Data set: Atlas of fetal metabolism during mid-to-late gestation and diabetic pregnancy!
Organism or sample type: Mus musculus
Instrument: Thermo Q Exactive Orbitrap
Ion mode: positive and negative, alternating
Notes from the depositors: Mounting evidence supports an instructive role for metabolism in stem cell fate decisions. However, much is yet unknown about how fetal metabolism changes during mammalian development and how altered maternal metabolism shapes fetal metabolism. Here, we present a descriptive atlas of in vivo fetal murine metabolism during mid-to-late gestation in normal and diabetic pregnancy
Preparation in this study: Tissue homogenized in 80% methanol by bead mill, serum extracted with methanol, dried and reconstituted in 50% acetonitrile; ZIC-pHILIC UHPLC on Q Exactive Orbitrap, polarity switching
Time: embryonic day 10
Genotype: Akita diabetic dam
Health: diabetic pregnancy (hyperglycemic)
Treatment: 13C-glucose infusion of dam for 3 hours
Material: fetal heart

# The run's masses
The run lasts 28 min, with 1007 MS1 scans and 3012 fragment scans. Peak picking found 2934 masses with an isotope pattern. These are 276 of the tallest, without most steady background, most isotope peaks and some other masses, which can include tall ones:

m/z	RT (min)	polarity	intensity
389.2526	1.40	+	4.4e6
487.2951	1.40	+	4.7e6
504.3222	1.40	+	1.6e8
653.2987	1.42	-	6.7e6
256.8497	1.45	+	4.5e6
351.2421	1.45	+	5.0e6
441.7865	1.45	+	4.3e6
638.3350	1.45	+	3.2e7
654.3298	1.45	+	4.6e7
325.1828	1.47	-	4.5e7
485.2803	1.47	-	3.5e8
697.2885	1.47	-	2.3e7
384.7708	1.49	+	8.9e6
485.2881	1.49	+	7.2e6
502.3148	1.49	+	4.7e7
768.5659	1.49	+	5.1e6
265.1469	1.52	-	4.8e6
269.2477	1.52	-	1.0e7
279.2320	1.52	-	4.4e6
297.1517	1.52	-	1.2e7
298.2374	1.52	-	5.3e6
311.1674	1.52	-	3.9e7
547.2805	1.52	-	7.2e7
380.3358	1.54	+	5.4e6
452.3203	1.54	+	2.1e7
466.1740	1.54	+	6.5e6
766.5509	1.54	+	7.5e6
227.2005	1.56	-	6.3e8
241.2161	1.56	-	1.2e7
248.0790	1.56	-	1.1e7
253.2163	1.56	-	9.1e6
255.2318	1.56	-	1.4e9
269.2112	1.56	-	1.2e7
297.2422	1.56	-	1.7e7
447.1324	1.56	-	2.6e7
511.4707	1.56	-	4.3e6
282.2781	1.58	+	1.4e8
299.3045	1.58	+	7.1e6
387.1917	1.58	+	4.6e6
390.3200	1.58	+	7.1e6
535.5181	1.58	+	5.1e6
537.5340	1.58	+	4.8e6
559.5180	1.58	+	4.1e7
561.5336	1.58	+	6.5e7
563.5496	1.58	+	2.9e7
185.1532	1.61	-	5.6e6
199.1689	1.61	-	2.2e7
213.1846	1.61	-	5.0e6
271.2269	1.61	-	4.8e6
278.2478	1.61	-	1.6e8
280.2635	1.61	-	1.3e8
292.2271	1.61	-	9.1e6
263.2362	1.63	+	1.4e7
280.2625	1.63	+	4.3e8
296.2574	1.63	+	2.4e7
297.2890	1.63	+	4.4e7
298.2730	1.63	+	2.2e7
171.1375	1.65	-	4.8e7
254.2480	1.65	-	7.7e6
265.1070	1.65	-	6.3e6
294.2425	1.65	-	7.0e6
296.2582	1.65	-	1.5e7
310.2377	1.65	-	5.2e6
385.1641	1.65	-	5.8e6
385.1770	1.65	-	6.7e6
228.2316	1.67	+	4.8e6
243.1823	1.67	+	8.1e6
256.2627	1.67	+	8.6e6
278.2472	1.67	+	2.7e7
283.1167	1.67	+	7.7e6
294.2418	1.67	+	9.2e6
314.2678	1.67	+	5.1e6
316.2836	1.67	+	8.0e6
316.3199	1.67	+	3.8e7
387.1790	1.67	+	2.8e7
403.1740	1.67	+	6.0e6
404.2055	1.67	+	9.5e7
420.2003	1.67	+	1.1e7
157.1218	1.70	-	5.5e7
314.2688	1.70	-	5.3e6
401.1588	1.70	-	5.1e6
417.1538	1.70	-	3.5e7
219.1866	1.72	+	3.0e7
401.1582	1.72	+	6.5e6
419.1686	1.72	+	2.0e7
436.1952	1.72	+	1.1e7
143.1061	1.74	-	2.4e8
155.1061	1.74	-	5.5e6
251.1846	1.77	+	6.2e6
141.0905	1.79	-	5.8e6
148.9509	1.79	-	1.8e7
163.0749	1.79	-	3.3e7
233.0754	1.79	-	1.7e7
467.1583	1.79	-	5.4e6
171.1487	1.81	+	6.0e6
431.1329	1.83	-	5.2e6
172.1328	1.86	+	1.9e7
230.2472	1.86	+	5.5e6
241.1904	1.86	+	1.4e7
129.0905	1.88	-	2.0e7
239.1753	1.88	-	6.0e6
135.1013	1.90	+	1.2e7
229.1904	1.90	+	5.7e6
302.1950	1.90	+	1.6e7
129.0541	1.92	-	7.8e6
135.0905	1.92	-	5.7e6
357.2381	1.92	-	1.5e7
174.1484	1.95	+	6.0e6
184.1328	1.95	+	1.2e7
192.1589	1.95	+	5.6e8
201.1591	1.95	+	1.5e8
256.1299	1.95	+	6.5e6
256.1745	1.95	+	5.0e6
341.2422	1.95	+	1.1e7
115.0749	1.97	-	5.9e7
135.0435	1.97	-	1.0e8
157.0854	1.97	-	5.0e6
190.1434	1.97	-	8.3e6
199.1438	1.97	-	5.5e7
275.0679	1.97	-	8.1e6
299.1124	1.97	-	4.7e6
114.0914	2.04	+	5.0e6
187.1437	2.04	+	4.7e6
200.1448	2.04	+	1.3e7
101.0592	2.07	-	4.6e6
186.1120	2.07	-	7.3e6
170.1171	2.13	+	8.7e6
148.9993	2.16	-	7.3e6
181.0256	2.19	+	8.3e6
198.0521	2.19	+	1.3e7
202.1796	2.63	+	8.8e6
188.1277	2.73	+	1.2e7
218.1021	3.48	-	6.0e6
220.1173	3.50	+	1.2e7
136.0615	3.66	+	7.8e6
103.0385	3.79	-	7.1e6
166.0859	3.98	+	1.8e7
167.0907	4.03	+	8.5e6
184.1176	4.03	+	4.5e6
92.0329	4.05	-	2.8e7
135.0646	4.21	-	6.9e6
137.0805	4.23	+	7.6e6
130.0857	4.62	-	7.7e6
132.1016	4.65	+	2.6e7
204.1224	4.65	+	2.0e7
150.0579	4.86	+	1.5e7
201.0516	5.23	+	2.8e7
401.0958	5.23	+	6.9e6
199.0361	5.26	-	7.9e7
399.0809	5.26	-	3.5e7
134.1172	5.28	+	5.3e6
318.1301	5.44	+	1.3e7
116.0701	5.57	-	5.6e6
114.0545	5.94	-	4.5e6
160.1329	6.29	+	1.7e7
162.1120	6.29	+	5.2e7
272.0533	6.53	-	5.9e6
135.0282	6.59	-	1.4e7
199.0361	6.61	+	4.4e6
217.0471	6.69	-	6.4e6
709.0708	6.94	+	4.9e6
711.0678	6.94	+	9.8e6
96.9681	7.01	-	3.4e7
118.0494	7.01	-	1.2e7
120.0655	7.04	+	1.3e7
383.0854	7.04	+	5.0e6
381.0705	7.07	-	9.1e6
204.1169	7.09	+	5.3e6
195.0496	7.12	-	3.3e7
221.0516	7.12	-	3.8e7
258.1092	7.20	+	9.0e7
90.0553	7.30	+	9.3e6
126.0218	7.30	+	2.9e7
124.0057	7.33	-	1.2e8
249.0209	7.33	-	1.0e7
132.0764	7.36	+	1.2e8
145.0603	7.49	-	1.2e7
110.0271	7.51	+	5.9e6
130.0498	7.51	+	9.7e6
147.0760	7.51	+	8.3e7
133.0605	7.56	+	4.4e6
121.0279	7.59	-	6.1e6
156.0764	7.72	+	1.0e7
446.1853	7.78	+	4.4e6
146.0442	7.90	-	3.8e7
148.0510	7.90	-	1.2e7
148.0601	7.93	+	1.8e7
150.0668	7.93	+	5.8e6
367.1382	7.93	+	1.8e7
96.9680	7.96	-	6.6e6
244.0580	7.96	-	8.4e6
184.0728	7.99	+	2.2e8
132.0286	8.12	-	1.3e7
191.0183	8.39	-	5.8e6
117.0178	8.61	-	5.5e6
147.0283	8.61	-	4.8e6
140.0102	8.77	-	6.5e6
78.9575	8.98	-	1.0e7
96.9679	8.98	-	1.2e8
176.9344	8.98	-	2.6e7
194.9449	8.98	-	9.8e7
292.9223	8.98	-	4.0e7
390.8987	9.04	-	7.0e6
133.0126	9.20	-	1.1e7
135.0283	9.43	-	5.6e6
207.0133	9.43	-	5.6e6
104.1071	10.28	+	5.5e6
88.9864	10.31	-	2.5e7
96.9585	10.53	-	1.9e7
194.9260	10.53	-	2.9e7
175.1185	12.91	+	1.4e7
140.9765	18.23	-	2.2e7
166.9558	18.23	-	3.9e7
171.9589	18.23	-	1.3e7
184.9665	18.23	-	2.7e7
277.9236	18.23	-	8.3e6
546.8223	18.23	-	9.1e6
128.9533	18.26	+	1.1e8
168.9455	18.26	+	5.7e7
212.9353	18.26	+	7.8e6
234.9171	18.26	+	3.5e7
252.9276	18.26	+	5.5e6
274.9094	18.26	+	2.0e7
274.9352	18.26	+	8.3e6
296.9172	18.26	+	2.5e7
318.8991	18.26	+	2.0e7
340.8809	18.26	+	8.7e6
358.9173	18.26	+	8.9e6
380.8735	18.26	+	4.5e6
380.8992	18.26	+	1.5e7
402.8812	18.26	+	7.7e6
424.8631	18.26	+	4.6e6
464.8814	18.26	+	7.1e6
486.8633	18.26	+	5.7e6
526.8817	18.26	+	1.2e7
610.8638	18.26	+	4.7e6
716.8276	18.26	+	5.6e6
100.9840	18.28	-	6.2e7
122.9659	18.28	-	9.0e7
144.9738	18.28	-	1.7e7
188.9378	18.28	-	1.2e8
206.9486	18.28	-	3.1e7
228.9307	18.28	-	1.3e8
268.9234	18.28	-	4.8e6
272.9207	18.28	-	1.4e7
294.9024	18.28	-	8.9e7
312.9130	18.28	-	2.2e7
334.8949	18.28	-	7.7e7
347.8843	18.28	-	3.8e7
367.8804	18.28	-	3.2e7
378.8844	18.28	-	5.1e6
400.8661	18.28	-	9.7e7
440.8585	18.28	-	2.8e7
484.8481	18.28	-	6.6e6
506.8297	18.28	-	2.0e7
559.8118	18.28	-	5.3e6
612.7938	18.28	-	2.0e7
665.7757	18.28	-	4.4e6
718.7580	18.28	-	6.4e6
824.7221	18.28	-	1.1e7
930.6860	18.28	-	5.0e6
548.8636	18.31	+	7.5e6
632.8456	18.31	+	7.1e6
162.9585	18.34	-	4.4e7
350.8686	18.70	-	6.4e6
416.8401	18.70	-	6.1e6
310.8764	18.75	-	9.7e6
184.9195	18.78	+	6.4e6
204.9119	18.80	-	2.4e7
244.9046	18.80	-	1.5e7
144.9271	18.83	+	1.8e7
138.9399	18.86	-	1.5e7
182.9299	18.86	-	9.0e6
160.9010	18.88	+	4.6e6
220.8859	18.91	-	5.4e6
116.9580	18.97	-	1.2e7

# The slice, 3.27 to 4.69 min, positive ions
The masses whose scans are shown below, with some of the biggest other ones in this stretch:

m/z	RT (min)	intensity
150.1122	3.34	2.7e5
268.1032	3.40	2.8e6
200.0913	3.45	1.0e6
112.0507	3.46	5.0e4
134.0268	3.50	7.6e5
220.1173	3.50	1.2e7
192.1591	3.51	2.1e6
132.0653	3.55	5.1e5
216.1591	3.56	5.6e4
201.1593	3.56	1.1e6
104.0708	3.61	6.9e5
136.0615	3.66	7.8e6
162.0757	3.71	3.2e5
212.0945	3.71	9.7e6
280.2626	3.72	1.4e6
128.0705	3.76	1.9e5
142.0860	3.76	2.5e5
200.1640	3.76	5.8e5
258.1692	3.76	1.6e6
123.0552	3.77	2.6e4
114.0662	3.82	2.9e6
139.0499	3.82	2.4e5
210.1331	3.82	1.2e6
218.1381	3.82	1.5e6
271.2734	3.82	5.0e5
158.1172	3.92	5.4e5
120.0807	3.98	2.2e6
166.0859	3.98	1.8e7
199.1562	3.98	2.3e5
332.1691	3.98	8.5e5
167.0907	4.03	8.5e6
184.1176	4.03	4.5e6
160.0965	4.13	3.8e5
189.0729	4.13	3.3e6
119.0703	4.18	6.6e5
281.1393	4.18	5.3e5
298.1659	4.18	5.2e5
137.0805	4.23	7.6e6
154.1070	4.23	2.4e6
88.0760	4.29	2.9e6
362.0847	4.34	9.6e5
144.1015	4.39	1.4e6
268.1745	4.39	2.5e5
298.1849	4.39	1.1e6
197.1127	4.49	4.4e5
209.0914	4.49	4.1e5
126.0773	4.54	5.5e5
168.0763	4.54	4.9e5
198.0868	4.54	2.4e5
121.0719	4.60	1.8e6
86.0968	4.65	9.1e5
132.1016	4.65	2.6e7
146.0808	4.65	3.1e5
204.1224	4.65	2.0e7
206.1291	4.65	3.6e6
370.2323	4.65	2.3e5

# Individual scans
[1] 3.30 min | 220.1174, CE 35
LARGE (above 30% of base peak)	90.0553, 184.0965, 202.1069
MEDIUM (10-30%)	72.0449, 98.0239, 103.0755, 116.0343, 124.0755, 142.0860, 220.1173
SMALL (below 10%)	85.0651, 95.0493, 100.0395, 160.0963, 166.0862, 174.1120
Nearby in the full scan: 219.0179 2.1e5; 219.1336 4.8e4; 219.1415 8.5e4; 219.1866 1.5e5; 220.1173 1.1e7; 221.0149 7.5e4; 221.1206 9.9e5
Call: Neutral formula C9H17NO5 ([M+H]+); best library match pantothenic acid, SMILES CC(C)(CO)C(O)C(=O)NCCC(=O)O.
Peak assignments:
72.0449 C3H6NO+
85.0651 C5H9O+
90.0553 C3H8NO2+
95.0493 C6H7O+
98.0239 C4H4NO2+
100.0395 C4H6NO2+
103.0755 C5H11O2+
116.0343 C4H6NO3+
124.0755 C7H10NO+
142.0860 C7H12NO2+ (C2H6O3 lost)
160.0963 C7H14NO3+ (C2H4O2 lost)
166.0862 C9H12NO2+ (3 H2O lost)
174.1120 C8H16NO3+ (CH2O2 lost)
184.0965 C9H14NO3+ (2 H2O lost)
202.1069 C9H16NO4+ (H2O lost)
220.1173 C9H18NO5+ (precursor)

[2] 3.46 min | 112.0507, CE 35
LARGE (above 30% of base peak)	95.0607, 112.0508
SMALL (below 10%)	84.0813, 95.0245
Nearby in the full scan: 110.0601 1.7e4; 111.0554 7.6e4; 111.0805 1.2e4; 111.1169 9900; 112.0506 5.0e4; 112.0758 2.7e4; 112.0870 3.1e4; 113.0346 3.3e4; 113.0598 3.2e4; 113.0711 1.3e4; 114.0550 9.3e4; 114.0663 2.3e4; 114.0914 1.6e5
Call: Likely formula C4H5N3O ([M+H]+, ion C4H6N3O+). Some main peaks are unassigned, so the spectrum may be mixed. The spectrum may be mixed.

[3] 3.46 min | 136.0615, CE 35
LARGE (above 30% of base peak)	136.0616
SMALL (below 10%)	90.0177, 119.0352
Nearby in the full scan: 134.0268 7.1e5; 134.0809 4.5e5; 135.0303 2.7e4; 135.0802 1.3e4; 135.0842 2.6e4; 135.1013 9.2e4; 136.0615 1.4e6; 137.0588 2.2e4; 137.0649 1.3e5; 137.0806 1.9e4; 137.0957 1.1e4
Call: Composition C5H6N5+; not identified further.

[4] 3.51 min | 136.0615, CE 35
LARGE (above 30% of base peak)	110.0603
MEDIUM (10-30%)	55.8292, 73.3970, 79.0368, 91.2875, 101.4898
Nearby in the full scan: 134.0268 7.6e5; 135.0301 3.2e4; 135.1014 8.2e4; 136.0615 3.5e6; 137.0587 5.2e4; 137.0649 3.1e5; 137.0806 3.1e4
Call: Composition C5H6N5+; not identified further. This scan alone may not settle the call. Some main peaks are unassigned, so the spectrum may be mixed.

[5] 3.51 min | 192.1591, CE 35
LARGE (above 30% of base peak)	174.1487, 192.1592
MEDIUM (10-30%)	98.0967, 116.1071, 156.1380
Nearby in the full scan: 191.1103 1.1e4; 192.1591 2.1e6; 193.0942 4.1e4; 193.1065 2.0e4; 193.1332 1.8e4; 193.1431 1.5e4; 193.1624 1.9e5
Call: Triisopropanolamine, C9H21NO3, [M+H]+, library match (level 2). SMILES CC(O)CN(CC(C)O)CC(C)O.
Peak assignments:
98.0967 C6H12N+
116.1071 C6H14NO+ (C3H8O2 lost)
156.1380 C9H18NO+ (2 H2O lost)
174.1487 C9H20NO2+ (H2O lost)
192.1592 C9H22NO3+ (precursor)

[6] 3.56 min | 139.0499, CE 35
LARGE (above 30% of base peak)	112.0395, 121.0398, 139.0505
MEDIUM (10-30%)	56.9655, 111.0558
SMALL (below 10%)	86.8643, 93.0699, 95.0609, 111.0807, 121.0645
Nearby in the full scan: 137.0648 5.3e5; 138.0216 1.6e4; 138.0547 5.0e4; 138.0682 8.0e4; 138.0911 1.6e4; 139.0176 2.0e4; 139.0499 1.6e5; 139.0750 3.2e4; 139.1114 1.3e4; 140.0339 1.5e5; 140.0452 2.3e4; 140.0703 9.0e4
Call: Likely formula C6H6N2O2 ([M+H]+, ion C6H7N2O2+).
Peak assignments:
95.0609 C5H7N2+ (CO2 lost)
111.0558 C5H7N2O+ (CO lost)
112.0395 C5H6NO2+ (HCN lost)
121.0398 C6H5N2O+ (H2O lost)
139.0505 C6H7N2O2+ (precursor)
Candidates for C6H6N2O2 [M+H]+, with the chance of each:
2-aminonicotinic acid, Nc1ncccc1C(=O)O, p=0.25
5H-1,3-diazepine-6-carboxylic acid, O=C(O)C1=CN=CN=CC1, p=0.05
none of these, p=0.70

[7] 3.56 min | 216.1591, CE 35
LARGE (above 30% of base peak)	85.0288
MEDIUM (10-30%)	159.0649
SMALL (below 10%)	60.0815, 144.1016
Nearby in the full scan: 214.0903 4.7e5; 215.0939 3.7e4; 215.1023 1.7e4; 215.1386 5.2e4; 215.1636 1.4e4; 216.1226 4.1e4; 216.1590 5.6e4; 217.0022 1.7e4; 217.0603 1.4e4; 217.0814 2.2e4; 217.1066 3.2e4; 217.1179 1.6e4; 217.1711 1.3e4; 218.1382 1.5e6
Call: Composition C11H22NO3+; not identified further.
Peak assignments:
60.0815 C3H10N+
85.0288 C4H5O2+
144.1016 C7H14NO2+ (C4H8O lost)

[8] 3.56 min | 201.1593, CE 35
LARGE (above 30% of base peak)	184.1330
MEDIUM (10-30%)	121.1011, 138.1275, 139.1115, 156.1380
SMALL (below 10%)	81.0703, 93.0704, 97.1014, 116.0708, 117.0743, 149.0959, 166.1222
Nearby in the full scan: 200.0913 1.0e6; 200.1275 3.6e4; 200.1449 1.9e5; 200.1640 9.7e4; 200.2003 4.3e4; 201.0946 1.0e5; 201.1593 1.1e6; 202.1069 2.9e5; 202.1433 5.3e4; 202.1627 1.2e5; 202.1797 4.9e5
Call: Tentatively decanediamide, NC(=O)CCCCCCCCC(N)=O (C10H20N2O2, [M+H]+).
Peak assignments:
97.1014 C7H13+
121.1011 C9H13+
138.1275 C9H16N+ (CH5NO2 lost)
139.1115 C9H15O+ (CH6N2O lost)
156.1380 C9H18NO+ (CH3NO lost)
184.1330 C10H18NO2+ (NH3 lost)
Candidates for C10H20N2O2 [M+H]+, with the chance of each:
decanediamide, NC(=O)CCCCCCCCC(N)=O, p=0.63
2-methylnonanediamide, CC(CCCCCCC(N)=O)C(N)=O, p=0.03
none of these, p=0.34

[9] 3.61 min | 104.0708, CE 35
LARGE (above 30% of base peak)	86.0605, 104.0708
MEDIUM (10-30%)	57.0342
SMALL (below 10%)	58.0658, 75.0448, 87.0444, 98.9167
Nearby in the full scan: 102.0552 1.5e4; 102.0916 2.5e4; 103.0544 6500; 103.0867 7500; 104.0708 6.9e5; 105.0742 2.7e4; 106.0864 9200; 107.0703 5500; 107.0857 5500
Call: [M+H]+ of C4H9NO2; a weak lead is 3-aminoisobutanoic acid, CC(CN)C(=O)O or something close to it.
Peak assignments:
57.0342 C3H5O+ (CH5NO lost)
75.0448 C3H7O2+ (CH3N lost)
86.0605 C4H8NO+ (H2O lost)
104.0708 C4H10NO2+ (precursor)
Candidates for C4H9NO2 [M+H]+, with the chance of each:
3-aminoisobutanoic acid, CC(CN)C(=O)O, p=0.40
none of these, p=0.60

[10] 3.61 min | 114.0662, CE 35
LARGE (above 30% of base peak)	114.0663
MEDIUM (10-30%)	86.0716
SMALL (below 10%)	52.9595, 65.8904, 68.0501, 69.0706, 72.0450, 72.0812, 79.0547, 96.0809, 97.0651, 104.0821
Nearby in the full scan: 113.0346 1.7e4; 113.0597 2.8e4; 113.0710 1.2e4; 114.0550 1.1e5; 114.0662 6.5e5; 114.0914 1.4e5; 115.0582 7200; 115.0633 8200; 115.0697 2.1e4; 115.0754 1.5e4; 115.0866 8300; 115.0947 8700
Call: [M+H]+ of C4H7N3O; a weak lead is Creatinine, CN1CC(=O)NC1=N or something close to it.
Peak assignments:
72.0450 C3H6NO+ (CH2N2 lost)
86.0716 C3H8N3+ (CO lost)
114.0663 C4H8N3O+ (precursor)
Candidates, with the chance of each:
Creatinine, CN1CC(=O)NC1=N as [M+H]+, p=0.26
Creatine, CN(CC(=O)O)C(=N)N as [M+H-H2O]+, p=0.07
none of these, p=0.67

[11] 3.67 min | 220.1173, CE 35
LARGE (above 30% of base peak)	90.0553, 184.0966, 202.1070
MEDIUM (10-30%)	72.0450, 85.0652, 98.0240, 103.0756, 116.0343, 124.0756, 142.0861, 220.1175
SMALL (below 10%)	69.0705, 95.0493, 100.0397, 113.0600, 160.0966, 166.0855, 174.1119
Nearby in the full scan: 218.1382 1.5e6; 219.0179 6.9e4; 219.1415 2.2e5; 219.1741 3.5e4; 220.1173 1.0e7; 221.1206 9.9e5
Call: Neutral formula C9H17NO5 ([M+H]+); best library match pantothenic acid, SMILES CC(C)(CO)C(O)C(=O)NCCC(=O)O.
Peak assignments:
69.0705 C5H9+
72.0450 C3H6NO+
85.0652 C5H9O+
90.0553 C3H8NO2+
95.0493 C6H7O+
98.0240 C4H4NO2+
100.0397 C4H6NO2+
103.0756 C5H11O2+
113.0600 C6H9O2+
116.0343 C4H6NO3+
124.0756 C7H10NO+
142.0861 C7H12NO2+ (C2H6O3 lost)
160.0966 C7H14NO3+ (C2H4O2 lost)
166.0855 C9H12NO2+ (3 H2O lost)
174.1119 C8H16NO3+ (CH2O2 lost)
184.0966 C9H14NO3+ (2 H2O lost)
202.1070 C9H16NO4+ (H2O lost)
220.1175 C9H18NO5+ (precursor)

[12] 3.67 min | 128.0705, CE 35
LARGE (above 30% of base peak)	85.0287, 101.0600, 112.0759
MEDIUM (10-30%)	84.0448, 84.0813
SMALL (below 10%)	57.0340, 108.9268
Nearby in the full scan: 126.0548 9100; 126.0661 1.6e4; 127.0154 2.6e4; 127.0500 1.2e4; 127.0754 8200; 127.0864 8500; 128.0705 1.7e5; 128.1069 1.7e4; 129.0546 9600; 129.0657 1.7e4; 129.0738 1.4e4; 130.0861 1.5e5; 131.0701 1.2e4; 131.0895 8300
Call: Ion formula probably C6H10NO2+.
Peak assignments:
57.0340 C3H5O+ (C3H5NO lost)
84.0448 C4H6NO+ (C2H4O lost)
84.0813 C5H10N+ (CO2 lost)
85.0287 C4H5O2+ (C2H5N lost)
101.0600 C5H9O2+ (HCN lost)

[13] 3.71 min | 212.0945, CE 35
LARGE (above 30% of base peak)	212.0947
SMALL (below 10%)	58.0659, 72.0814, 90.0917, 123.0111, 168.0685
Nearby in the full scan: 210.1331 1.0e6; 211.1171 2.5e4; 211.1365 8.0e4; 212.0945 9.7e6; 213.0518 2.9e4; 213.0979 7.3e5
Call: Composition C7H18NO4S+; not identified further. Likely class: Organic sulfonic acids and derivatives.
Peak assignments:
58.0659 C3H8N+
72.0814 C4H10N+
90.0917 C4H12NO+
123.0111 C3H7O3S+ (C4H11NO lost)
168.0685 C5H14NO3S+ (C2H4O lost)
212.0947 C7H18NO4S+ (precursor)

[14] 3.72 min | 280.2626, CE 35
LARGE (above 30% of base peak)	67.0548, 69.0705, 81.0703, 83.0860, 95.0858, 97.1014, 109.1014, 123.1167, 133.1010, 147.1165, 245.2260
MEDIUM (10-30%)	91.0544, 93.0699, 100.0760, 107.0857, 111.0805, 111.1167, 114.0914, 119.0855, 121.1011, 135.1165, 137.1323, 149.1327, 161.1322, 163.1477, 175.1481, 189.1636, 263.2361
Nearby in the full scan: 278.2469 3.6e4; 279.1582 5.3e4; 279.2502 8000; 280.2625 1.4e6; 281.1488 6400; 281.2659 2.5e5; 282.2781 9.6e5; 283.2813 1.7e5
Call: Tentatively the lipid FA 18:2 amide (C18H33NO, [M+H]+).
Peak assignments:
67.0548 C5H7+
69.0705 C5H9+
81.0703 C6H9+
83.0860 C6H11+
91.0544 C7H7+
93.0699 C7H9+
95.0858 C7H11+
97.1014 C7H13+
100.0760 C5H10NO+
107.0857 C8H11+
109.1014 C8H13+
111.0805 C7H11O+
111.1167 C8H15+
114.0914 C6H12NO+
119.0855 C9H11+
121.1011 C9H13+
123.1167 C9H15+
133.1010 C10H13+
135.1165 C10H15+
137.1323 C10H17+
147.1165 C11H15+
149.1327 C11H17+
163.1477 C12H19+
245.2260 C18H29+ (H2O + NH3 lost)
263.2361 C18H31O+ (NH3 lost)

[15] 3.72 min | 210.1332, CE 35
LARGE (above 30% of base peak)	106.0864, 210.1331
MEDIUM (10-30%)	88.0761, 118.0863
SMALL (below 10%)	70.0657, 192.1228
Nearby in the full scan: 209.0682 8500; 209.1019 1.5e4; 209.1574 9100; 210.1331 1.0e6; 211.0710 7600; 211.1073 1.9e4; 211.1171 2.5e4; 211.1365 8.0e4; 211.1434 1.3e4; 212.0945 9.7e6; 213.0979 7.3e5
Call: [M+H]+ of C8H19NO5, probably bis-tris, OCCN(CCO)C(CO)(CO)CO.
Peak assignments:
88.0761 C4H10NO+
106.0864 C4H12NO2+
118.0863 C5H12NO2+ (C3H8O3 lost)
192.1228 C8H18NO4+ (H2O lost)
210.1331 C8H20NO5+ (precursor)
Candidates for C8H19NO5 [M+H]+, with the chance of each:
bis-tris, OCCN(CCO)C(CO)(CO)CO, p=0.87
none of these, p=0.13

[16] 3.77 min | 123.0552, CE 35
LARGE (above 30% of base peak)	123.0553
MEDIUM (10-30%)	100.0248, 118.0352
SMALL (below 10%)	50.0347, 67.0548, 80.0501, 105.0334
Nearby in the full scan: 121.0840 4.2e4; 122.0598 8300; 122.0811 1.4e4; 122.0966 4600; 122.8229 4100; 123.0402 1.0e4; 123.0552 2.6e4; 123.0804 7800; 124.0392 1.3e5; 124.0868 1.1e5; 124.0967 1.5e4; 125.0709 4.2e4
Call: Ion formula probably C6H7N2O+.

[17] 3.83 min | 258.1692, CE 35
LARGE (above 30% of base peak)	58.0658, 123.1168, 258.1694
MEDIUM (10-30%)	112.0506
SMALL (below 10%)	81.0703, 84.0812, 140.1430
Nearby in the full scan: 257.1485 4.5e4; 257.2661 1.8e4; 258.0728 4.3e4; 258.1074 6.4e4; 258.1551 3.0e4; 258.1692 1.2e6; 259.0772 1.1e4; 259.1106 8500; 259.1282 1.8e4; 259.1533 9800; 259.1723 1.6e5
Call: Ion formula probably C13H24NO4+.
Peak assignments:
58.0658 C3H8N+
81.0703 C6H9+
84.0812 C5H10N+
123.1168 C9H15+
140.1430 C9H18N+
258.1694 C13H24NO4+ (precursor)

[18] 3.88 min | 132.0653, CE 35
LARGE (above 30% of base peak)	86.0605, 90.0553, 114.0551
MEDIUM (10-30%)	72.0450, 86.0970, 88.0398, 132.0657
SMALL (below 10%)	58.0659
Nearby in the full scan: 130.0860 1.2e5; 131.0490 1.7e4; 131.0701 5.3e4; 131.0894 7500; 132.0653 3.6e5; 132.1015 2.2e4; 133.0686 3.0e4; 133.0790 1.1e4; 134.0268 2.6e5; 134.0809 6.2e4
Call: Likely formula C5H9NO3 ([M+H]+, ion C5H10NO3+).
Peak assignments:
58.0659 C3H8N+ (C2H2O3 lost)
72.0450 C3H6NO+ (C2H4O2 lost)
86.0605 C4H8NO+ (CH2O2 lost)
88.0398 C3H6NO2+ (C2H4O lost)
90.0553 C3H8NO2+ (C2H2O lost)
114.0551 C5H8NO2+ (H2O lost)
132.0657 C5H10NO3+ (precursor)
Candidates for C5H9NO3 [M+H]+, with the chance of each:
N-Acetyl-beta-alanine, CC(=O)NCCC(=O)O, p=0.43
N-acetylalanine, CC(=O)NC(C)C(=O)O, p=0.14
none of these, p=0.43

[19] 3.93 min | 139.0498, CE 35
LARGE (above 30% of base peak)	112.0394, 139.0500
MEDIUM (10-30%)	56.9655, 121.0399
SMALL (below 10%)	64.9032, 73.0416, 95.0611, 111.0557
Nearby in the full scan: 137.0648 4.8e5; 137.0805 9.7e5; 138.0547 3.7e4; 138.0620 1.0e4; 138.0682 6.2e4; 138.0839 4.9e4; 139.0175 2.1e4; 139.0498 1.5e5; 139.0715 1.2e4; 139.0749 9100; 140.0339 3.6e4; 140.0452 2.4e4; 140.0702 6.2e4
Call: Likely formula C6H6N2O2 ([M+H]+, ion C6H7N2O2+).
Peak assignments:
95.0611 C5H7N2+ (CO2 lost)
111.0557 C5H7N2O+ (CO lost)
112.0394 C5H6NO2+ (HCN lost)
121.0399 C6H5N2O+ (H2O lost)
139.0500 C6H7N2O2+ (precursor)
Candidates for C6H6N2O2 [M+H]+, with the chance of each:
2-aminonicotinic acid, Nc1ncccc1C(=O)O, p=0.25
5H-1,3-diazepine-6-carboxylic acid, O=C(O)C1=CN=CN=CC1, p=0.05
none of these, p=0.70

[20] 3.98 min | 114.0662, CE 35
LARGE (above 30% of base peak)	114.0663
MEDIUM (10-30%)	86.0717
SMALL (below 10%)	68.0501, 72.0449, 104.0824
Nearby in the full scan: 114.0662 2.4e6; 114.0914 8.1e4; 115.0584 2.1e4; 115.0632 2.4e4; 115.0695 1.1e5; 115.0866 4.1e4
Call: Tentatively Creatinine, CN1CC(=O)NC1=N (C4H7N3O, [M+H]+).
Peak assignments:
72.0449 C3H6NO+ (CH2N2 lost)
86.0717 C3H8N3+ (CO lost)
114.0663 C4H8N3O+ (precursor)
Candidates, with the chance of each:
Creatinine, CN1CC(=O)NC1=N as [M+H]+, p=0.59
Creatine, CN(CC(=O)O)C(=N)N as [M+H-H2O]+, p=0.05
none of these, p=0.36

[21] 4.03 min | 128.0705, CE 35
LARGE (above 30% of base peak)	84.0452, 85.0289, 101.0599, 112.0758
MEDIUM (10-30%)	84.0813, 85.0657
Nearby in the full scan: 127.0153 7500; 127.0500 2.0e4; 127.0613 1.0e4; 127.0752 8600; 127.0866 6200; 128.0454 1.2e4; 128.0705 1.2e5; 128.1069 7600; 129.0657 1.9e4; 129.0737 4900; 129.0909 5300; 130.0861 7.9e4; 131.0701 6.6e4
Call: Ion formula probably C6H10NO2+.
Peak assignments:
84.0452 C4H6NO+ (C2H4O lost)
84.0813 C5H10N+ (CO2 lost)
85.0289 C4H5O2+ (C2H5N lost)
85.0657 C5H9O+ (HNCO lost)
101.0599 C5H9O2+ (HCN lost)

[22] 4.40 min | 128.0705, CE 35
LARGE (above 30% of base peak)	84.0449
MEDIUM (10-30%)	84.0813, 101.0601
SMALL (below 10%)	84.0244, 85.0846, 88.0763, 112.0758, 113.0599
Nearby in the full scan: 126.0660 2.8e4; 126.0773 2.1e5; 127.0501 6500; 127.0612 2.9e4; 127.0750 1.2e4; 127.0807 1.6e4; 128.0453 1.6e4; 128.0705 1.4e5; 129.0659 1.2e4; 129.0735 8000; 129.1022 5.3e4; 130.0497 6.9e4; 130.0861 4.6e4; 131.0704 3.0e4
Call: Composition C6H10NO2+; not identified further.
Peak assignments:
84.0449 C4H6NO+ (C2H4O lost)
84.0813 C5H10N+ (CO2 lost)
101.0601 C5H9O2+ (HCN lost)

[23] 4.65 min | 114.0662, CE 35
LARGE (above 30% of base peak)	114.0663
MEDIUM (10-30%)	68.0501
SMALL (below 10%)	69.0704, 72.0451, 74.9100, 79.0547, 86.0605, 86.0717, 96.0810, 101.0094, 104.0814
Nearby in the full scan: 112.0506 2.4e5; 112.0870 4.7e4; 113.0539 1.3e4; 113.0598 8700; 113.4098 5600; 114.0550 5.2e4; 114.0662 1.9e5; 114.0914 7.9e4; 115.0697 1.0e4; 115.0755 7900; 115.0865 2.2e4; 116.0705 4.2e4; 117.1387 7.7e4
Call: Composition C4H8N3O+; not identified further.

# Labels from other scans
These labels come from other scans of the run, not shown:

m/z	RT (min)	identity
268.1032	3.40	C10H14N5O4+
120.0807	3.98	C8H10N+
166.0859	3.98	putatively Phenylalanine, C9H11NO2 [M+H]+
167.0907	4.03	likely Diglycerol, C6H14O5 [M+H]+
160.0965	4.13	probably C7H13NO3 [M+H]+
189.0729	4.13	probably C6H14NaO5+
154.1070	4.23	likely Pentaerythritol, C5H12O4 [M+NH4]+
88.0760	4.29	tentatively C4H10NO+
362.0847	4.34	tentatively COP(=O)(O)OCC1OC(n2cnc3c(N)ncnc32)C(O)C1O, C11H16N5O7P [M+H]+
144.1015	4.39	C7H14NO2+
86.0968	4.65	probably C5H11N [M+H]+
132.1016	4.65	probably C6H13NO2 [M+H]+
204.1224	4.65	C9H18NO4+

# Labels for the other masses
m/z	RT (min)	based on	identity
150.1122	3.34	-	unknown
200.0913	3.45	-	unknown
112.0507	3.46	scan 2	probably C4H5N3O [M+H]+ (the spectrum may be mixed)
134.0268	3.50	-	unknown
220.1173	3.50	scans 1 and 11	putatively pantothenic acid, C9H17NO5 [M+H]+
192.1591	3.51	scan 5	putatively Triisopropanolamine, C9H21NO3 [M+H]+, usually a lab contaminant
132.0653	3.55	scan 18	probably C5H9NO3 [M+H]+
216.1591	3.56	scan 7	C11H22NO3+
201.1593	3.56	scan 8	tentatively decanediamide, C10H20N2O2 [M+H]+
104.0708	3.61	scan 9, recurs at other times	tentatively 3-aminoisobutanoic acid or an isomer, C4H9NO2 [M+H]+ (perhaps background, or a peak's tail)
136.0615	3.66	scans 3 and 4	probably C5H6N5+
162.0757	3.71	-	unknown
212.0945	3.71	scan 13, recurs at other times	C7H18NO4S+ (perhaps background, or a peak's tail)
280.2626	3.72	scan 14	tentatively FA 18:2 amide, C18H33NO [M+H]+
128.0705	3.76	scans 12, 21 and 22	tentatively C6H10NO2+
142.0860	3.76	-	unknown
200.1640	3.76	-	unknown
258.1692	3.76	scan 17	tentatively C13H24NO4+
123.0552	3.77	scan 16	tentatively C6H7N2O+
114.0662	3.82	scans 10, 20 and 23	tentatively Creatinine or an isomer, C4H7N3O [M+H]+
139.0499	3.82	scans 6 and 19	probably C6H6N2O2 [M+H]+
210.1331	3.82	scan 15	likely bis-tris, C8H19NO5 [M+H]+, usually a lab contaminant
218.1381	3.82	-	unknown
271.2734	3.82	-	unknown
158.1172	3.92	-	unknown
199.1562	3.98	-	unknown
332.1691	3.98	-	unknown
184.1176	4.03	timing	probably [M+NH4]+ of the molecule that gives 167.0907 (likely Diglycerol)
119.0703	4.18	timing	probably [M+H-H2O]+ of the molecule that gives 154.1070 (likely Pentaerythritol)
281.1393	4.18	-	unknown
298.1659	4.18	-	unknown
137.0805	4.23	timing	probably [M+H]+ of the molecule that gives 154.1070 (likely Pentaerythritol)
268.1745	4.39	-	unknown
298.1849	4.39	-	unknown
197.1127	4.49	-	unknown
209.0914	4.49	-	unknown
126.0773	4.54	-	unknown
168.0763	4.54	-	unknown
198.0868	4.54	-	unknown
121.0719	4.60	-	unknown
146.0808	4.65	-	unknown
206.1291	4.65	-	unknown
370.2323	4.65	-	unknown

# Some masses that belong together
- At 4.03 min, 2 masses probably come from one molecule, likely Diglycerol (C6H14O5): 167.0907 [M+H]+ and 184.1176 [M+NH4]+.
- At 4.23 min, 3 masses probably come from one molecule, likely Pentaerythritol (C5H12O4): 154.1070 [M+NH4]+, 137.0805 [M+H]+ and 119.0703 [M+H-H2O]+.